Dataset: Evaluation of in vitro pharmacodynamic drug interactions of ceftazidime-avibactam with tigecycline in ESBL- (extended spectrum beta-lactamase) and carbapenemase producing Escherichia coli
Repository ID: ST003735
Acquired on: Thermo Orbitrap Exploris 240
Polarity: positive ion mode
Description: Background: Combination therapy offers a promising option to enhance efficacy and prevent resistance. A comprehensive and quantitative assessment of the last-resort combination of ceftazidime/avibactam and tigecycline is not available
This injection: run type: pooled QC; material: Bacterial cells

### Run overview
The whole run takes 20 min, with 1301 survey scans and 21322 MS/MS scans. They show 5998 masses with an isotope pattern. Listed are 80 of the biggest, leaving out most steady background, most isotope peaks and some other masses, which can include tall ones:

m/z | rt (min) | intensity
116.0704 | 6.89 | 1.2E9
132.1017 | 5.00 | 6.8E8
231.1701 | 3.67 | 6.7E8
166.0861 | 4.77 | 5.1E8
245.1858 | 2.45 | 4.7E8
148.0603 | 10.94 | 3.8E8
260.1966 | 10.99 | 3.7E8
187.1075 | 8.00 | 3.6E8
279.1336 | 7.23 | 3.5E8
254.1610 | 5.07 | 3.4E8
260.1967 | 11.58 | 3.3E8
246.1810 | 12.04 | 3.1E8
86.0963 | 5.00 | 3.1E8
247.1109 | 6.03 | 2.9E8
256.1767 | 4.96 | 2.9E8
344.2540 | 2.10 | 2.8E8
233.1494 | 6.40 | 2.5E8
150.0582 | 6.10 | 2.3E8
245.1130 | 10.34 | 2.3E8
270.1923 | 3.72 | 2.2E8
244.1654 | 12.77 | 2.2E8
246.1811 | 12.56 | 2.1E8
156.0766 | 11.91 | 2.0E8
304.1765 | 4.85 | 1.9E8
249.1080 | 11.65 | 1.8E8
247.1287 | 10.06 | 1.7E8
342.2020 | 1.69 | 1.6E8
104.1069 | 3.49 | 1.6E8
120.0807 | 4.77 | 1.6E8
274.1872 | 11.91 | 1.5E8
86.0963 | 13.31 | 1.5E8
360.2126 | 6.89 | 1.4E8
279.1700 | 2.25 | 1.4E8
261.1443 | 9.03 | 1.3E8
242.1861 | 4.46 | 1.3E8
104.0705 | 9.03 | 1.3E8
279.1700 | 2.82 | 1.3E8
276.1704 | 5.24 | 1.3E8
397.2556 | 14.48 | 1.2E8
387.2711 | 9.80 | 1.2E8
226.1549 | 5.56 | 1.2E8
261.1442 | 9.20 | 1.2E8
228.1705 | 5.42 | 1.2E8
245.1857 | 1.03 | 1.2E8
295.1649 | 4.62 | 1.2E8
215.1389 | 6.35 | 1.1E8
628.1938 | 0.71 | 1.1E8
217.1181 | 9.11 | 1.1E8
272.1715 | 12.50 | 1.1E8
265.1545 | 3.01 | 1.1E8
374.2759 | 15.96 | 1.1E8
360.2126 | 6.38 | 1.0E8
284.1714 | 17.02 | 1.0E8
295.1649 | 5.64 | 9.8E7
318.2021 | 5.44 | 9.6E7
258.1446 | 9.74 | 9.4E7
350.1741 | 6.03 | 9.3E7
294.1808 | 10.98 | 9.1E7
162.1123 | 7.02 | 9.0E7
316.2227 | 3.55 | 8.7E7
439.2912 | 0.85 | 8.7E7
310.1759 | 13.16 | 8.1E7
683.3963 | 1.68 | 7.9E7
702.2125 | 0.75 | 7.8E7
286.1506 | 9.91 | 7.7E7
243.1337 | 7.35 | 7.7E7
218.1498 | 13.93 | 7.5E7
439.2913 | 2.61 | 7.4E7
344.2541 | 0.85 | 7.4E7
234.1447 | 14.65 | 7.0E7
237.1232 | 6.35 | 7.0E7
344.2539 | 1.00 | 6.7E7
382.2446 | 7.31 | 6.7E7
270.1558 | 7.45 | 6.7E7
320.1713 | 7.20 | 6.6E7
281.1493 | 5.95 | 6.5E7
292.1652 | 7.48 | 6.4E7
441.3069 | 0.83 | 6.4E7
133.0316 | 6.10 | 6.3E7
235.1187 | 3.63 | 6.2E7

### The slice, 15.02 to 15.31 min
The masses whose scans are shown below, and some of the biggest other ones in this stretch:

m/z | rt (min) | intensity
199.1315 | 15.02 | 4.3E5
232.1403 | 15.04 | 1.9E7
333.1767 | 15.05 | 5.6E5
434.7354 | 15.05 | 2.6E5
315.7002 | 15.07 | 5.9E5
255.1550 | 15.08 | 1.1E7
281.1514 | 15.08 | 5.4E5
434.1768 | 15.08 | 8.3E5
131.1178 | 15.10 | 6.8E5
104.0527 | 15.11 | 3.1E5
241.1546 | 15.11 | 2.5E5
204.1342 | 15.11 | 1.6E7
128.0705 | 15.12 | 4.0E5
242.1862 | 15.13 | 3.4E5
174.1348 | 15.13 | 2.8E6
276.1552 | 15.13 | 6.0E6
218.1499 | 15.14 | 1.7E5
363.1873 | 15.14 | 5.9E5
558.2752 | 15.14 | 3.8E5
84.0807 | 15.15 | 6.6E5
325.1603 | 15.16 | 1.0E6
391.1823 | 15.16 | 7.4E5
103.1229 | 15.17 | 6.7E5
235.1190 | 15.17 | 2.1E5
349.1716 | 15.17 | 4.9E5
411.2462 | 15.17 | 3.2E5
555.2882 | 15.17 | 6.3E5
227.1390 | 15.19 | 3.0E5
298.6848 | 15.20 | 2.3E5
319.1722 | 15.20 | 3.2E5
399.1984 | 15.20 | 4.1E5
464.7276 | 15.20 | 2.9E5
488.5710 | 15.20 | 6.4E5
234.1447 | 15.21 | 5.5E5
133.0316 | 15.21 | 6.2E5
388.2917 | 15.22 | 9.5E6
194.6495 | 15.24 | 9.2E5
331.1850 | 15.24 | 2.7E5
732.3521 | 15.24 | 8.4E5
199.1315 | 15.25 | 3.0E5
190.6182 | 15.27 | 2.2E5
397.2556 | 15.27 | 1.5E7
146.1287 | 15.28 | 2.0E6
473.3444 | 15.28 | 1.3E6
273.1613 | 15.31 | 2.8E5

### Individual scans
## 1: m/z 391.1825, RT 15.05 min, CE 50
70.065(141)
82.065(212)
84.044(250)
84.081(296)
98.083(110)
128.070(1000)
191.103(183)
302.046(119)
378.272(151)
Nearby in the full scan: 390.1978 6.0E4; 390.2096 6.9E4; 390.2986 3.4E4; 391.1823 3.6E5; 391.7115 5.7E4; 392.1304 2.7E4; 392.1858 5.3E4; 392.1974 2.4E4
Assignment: Ion C15H27N4O8+, likely [M+H]+ of C15H26N4O8; structure open. (p = 0.98).
Annotated peaks: 70.065: C4H8N+; 82.065: C5H8N+; 84.044: C4H6NO+; 84.081: C5H10N+; 128.070: C6H10NO2+; 191.103: C7H15N2O4+
Candidates for C15H26N4O8 [M+H]+, with the chance of each: 0.08 alanyl-gamma-glutamyl-meso-diaminopimelic acid, CC(N)C(=O)NC(CCC(=O)NC(CCCC(N)C(=O)O)C(=O)O)C(=O)O; 0.03 CC(N)C(=O)NC(CCC(=O)O)C(=O)NC(CCCC(N)C(=O)O)C(=O)O; 0.89 none of these

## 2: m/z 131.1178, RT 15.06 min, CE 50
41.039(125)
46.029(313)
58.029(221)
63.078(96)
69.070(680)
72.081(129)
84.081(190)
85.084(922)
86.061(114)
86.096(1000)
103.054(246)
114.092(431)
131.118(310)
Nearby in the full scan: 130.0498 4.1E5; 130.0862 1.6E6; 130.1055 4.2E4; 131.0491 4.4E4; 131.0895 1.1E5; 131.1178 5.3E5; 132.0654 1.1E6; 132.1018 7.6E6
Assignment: Ion C6H15N2O+, likely [M+H]+ of C6H14N2O; structure open. (p = 0.96). Class: Carboxylic acids and derivatives.
Annotated peaks: 41.039: C3H5+; 46.029: CH4NO+; 58.029: C2H4NO+; 69.070: C5H9+; 72.081: C4H10N+; 84.081: C5H10N+; 86.061: C4H8NO+; 86.096: C5H12N+; 114.092: C6H12NO+; 131.118: C6H15N2O+ (precursor)
Candidates for C6H14N2O [M+H]+, with the chance of each: 0.45 N-(5-aminopentyl)formamide, NCCCCCNC=O; 0.55 none of these

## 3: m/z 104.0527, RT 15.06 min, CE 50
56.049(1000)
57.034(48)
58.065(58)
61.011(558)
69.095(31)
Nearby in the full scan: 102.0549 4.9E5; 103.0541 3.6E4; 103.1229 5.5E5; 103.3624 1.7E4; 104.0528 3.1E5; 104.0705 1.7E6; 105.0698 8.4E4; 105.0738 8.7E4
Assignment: The ion is C4H10NS+. Possibly formed in the source. (p = 1.00).
Annotated peaks: 56.049: C3H6N+; 58.065: C3H8N+; 61.011: C2H5S+

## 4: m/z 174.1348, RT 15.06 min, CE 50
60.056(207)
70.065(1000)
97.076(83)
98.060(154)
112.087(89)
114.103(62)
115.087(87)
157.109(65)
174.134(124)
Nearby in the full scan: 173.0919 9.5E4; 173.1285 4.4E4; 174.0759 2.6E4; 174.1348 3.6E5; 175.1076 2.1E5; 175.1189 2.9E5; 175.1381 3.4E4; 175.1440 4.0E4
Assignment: Level 3: related to the [M+H]+ ion of Arginine, N=C(N)NCCCC(N)C(=O)O, with +HN -O (-0.9840 Da). Ion C6H16N5O+, neutral C6H15N5O. The formula is firmer than the structure.
Annotated peaks: 70.065: C4H8N+; 97.076: C5H9N2+; 112.087: C5H10N3+; 114.103: C5H12N3+; 115.087: C5H11N2O+; 157.109: C6H13N4O+; 174.134: C6H16N5O+ (precursor)

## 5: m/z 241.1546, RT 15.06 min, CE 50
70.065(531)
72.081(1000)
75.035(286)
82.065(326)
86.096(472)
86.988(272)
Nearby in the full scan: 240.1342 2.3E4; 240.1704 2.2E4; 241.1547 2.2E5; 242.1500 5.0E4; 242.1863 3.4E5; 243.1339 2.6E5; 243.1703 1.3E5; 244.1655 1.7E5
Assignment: The ion is C12H21N2O3+. (p = 1.00). Class: Carboxylic acids and derivatives.
Annotated peaks: 70.065: C4H8N+; 72.081: C4H10N+; 82.065: C5H8N+; 86.096: C5H12N+

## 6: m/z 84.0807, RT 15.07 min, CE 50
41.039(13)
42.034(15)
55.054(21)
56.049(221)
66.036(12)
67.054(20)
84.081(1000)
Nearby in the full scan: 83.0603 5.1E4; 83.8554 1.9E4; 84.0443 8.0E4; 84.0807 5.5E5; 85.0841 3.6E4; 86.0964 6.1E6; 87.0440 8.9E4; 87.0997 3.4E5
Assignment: The ion is C5H10N+. Possibly formed in the source. (p = 1.00).
Annotated peaks: 41.039: C3H5+; 42.034: C2H4N+; 55.054: C4H7+; 56.049: C3H6N+; 67.054: C5H7+; 84.081: C5H10N+ (precursor)

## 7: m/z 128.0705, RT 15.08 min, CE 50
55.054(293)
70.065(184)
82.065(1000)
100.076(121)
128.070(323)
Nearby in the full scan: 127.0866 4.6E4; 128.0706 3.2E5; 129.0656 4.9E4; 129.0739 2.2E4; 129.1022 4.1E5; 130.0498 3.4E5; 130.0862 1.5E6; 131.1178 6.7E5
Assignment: The ion is C6H10NO2+. (p = 1.00).
Annotated peaks: 55.054: C4H7+; 70.065: C4H8N+; 82.065: C5H8N+; 100.076: C5H10NO+; 128.070: C6H10NO2+ (precursor)
Candidates, with the chance of each: 0.31 O=C(O)C1=NCCCC1 as [M+H]+; 0.07 Isoguvacine, O=C(O)C1=CCNCC1 as [M+H]+; 0.04 O=C(O)C1CCC(O)CN1 as [M+H-H2O]+; 0.04 4-Methylene-proline, C=C1CNC(C(=O)O)C1 as [M+H]+; 0.54 none of these

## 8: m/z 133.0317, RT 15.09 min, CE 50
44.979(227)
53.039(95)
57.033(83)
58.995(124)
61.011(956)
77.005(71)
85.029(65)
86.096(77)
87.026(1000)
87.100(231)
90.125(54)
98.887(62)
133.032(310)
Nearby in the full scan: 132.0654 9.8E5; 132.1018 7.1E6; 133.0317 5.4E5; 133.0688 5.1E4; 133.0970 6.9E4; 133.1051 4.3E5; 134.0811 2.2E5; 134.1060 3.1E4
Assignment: Ion C5H9O2S+, likely [M+H]+ of C5H8O2S; structure open. (p = 0.73) The spectrum may be mixed.
Annotated peaks: 44.979: CHS+; 53.039: C4H5+; 57.033: C3H5O+; 58.995: C2H3S+; 61.011: C2H5S+; 77.005: C2H5OS+; 85.029: C4H5O2+; 87.026: C4H7S+; 133.032: C5H9O2S+ (precursor)
Candidates for C5H8O2S [M+H]+, with the chance of each: 0.19 3-methylsulfanyloxolan-2-one, CSC1CCOC1=O; 0.81 none of these

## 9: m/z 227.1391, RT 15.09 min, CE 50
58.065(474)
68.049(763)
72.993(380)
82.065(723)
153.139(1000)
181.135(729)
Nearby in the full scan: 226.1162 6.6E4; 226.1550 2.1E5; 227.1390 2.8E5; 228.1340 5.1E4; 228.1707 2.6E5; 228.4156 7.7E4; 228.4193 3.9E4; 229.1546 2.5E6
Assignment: Ion C11H19N2O3+, likely [M+H]+ of C11H18N2O3; structure open. (p = 0.87). Class: Carboxylic acids and derivatives.
Annotated peaks: 58.065: C3H8N+; 68.049: C4H6N+; 82.065: C5H8N+; 153.139: C9H17N2+

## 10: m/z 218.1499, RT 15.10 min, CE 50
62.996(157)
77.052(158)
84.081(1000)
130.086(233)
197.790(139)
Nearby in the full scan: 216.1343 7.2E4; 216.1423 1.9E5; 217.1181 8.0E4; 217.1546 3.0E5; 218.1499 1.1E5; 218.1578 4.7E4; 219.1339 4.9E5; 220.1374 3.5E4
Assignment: Ion formula probably C9H20N3O3+. (p = 0.61). Class: Carboxylic acids and derivatives.
Annotated peaks: 84.081: C5H10N+; 130.086: C6H12NO2+

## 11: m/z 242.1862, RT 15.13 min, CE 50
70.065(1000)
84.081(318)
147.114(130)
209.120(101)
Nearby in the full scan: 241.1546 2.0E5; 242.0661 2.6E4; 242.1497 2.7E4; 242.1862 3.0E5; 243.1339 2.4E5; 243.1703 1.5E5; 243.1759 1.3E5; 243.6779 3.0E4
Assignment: Ion C12H24N3O2+, likely [M+H]+ of C12H23N3O2; structure open. (p = 0.80).
Annotated peaks: 70.065: C4H8N+; 84.081: C5H10N+; 147.114: C6H15N2O2+

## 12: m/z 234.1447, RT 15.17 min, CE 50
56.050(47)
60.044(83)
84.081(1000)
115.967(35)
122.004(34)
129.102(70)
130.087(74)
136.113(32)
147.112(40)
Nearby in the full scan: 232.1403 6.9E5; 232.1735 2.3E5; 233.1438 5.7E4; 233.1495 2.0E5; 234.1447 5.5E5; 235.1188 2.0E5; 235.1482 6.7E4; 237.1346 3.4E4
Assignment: [M+H]+ of C9H19N3O4; probably Seryl-lysine, NCCCCC(NC(=O)C(N)CO)C(=O)O or a near isomer. (p = 0.77). Class: Carboxylic acids and derivatives.
Annotated peaks: 56.050: C3H6N+; 60.044: C2H6NO+; 84.081: C5H10N+; 129.102: C6H13N2O+; 130.087: C6H12NO2+

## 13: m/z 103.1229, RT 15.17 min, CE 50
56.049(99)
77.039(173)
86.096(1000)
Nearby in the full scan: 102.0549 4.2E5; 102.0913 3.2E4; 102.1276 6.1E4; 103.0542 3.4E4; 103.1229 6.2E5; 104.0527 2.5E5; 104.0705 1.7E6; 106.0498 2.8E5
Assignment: [M+H]+ of C5H14N2, probably Cadaverine, NCCCCCN. (p = 0.85). Class: Organonitrogen compounds.
Annotated peaks: 56.049: C3H6N+; 86.096: C5H12N+
Candidates for C5H14N2 [M+H]+, with the chance of each: 0.85 Cadaverine, NCCCCCN; 0.15 none of these

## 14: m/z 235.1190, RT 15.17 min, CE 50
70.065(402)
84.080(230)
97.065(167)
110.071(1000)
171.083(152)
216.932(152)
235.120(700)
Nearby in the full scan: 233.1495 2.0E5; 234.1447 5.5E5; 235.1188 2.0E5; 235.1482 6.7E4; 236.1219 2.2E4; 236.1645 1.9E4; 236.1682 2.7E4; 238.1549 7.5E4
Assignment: Tentatively Cyclo(his-pro), O=C1C(Cc2cnc[nH]2)N=C(O)C2CCCN12 (C11H14N4O2, [M+H]+). (p = 0.69). Class: Carboxylic acids and derivatives.
Annotated peaks: 70.065: C4H8N+; 84.080: C5H10N+; 97.065: C6H9O+; 110.071: C5H8N3+; 235.120: C11H15N4O2+ (precursor)
Candidates for C11H14N4O2 [M+H]+, with the chance of each: 0.69 Cyclo(his-pro), O=C1C(Cc2cnc[nH]2)N=C(O)C2CCCN12; 0.31 none of these

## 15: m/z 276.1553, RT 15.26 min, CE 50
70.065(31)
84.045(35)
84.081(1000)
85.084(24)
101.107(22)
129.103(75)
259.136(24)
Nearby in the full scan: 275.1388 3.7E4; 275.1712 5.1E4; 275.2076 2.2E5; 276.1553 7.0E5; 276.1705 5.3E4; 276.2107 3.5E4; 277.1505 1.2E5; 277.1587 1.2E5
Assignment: [M+H]+ of C11H21N3O5; a weak lead is lysylglutamic acid, NCCCCC(N)C(=O)NC(CCC(=O)O)C(=O)O or something close to it. (p = 0.53).
Annotated peaks: 84.081: C5H10N+; 129.103: C6H13N2O+

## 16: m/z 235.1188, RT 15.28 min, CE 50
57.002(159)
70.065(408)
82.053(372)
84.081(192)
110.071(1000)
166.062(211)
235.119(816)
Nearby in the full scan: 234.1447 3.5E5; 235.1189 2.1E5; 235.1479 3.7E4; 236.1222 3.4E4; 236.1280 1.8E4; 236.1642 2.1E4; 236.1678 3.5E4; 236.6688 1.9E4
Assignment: [M+H]+ of C11H14N4O2, probably Cyclo(his-pro), O=C1C(Cc2cnc[nH]2)N=C(O)C2CCCN12. (p = 0.83).
Annotated peaks: 70.065: C4H8N+ pyrrolinium (proline/pyrrolidine immonium); 84.081: C5H10N+; 110.071: C5H8N3+ histidine immonium; 166.062: C7H8N3O2+; 235.119: C11H15N4O2+ (precursor)
Candidates for C11H14N4O2 [M+H]+, with the chance of each: 0.83 Cyclo(his-pro), O=C1C(Cc2cnc[nH]2)N=C(O)C2CCCN12; 0.17 none of these

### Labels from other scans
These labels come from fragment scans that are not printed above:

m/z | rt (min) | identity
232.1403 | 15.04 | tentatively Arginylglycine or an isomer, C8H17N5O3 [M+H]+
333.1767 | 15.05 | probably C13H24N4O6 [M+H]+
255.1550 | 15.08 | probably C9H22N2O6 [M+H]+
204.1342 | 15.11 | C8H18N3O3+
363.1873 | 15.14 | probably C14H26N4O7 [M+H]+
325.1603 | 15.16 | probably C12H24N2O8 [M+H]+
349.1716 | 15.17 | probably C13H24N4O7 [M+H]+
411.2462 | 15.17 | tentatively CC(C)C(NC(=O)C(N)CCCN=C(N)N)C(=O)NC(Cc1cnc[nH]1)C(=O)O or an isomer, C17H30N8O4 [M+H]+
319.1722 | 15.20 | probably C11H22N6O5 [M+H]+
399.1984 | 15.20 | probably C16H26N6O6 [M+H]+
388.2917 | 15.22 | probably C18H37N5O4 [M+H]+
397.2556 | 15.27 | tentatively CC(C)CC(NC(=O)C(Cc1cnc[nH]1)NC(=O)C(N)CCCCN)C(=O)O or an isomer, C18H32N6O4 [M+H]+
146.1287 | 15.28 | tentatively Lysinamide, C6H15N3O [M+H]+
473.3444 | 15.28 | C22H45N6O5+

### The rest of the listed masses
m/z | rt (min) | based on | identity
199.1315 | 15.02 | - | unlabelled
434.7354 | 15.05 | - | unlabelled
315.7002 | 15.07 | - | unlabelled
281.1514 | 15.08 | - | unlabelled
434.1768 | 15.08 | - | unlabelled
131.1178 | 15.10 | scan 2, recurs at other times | probably C6H14N2O [M+H]+ (perhaps background, or a peak's tail)
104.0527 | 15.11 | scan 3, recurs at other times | C4H10NS+ (perhaps background, or a peak's tail)
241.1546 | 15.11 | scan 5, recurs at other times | C12H21N2O3+ (perhaps background, or a peak's tail)
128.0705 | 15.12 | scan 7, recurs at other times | C6H10NO2+ (perhaps background, or a peak's tail)
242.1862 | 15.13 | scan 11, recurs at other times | probably C12H23N3O2 [M+H]+ (perhaps background, or a peak's tail)
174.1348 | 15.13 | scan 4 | probably C6H15N5O [M+H]+
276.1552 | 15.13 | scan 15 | tentatively lysylglutamic acid or an isomer, C11H21N3O5 [M+H]+
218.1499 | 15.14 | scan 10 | tentatively C9H20N3O3+
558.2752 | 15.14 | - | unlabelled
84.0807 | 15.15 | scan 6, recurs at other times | C5H10N+ (perhaps background, or a peak's tail)
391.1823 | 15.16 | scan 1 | probably C15H26N4O8 [M+H]+
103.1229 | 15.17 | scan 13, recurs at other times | likely Cadaverine, C5H14N2 [M+H]+ (perhaps background, or a peak's tail)
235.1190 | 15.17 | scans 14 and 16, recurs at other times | likely Cyclo(his-pro), C11H14N4O2 [M+H]+ (perhaps background, or a peak's tail)
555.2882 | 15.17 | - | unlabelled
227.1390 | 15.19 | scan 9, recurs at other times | probably C11H18N2O3 [M+H]+ (perhaps background, or a peak's tail)
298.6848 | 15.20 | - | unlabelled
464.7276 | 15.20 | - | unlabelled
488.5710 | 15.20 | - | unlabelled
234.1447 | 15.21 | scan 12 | likely Seryl-lysine or an isomer, C9H19N3O4 [M+H]+
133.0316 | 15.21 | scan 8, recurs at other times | probably C5H8O2S [M+H]+ (the spectrum may be mixed) (perhaps background, or a peak's tail)
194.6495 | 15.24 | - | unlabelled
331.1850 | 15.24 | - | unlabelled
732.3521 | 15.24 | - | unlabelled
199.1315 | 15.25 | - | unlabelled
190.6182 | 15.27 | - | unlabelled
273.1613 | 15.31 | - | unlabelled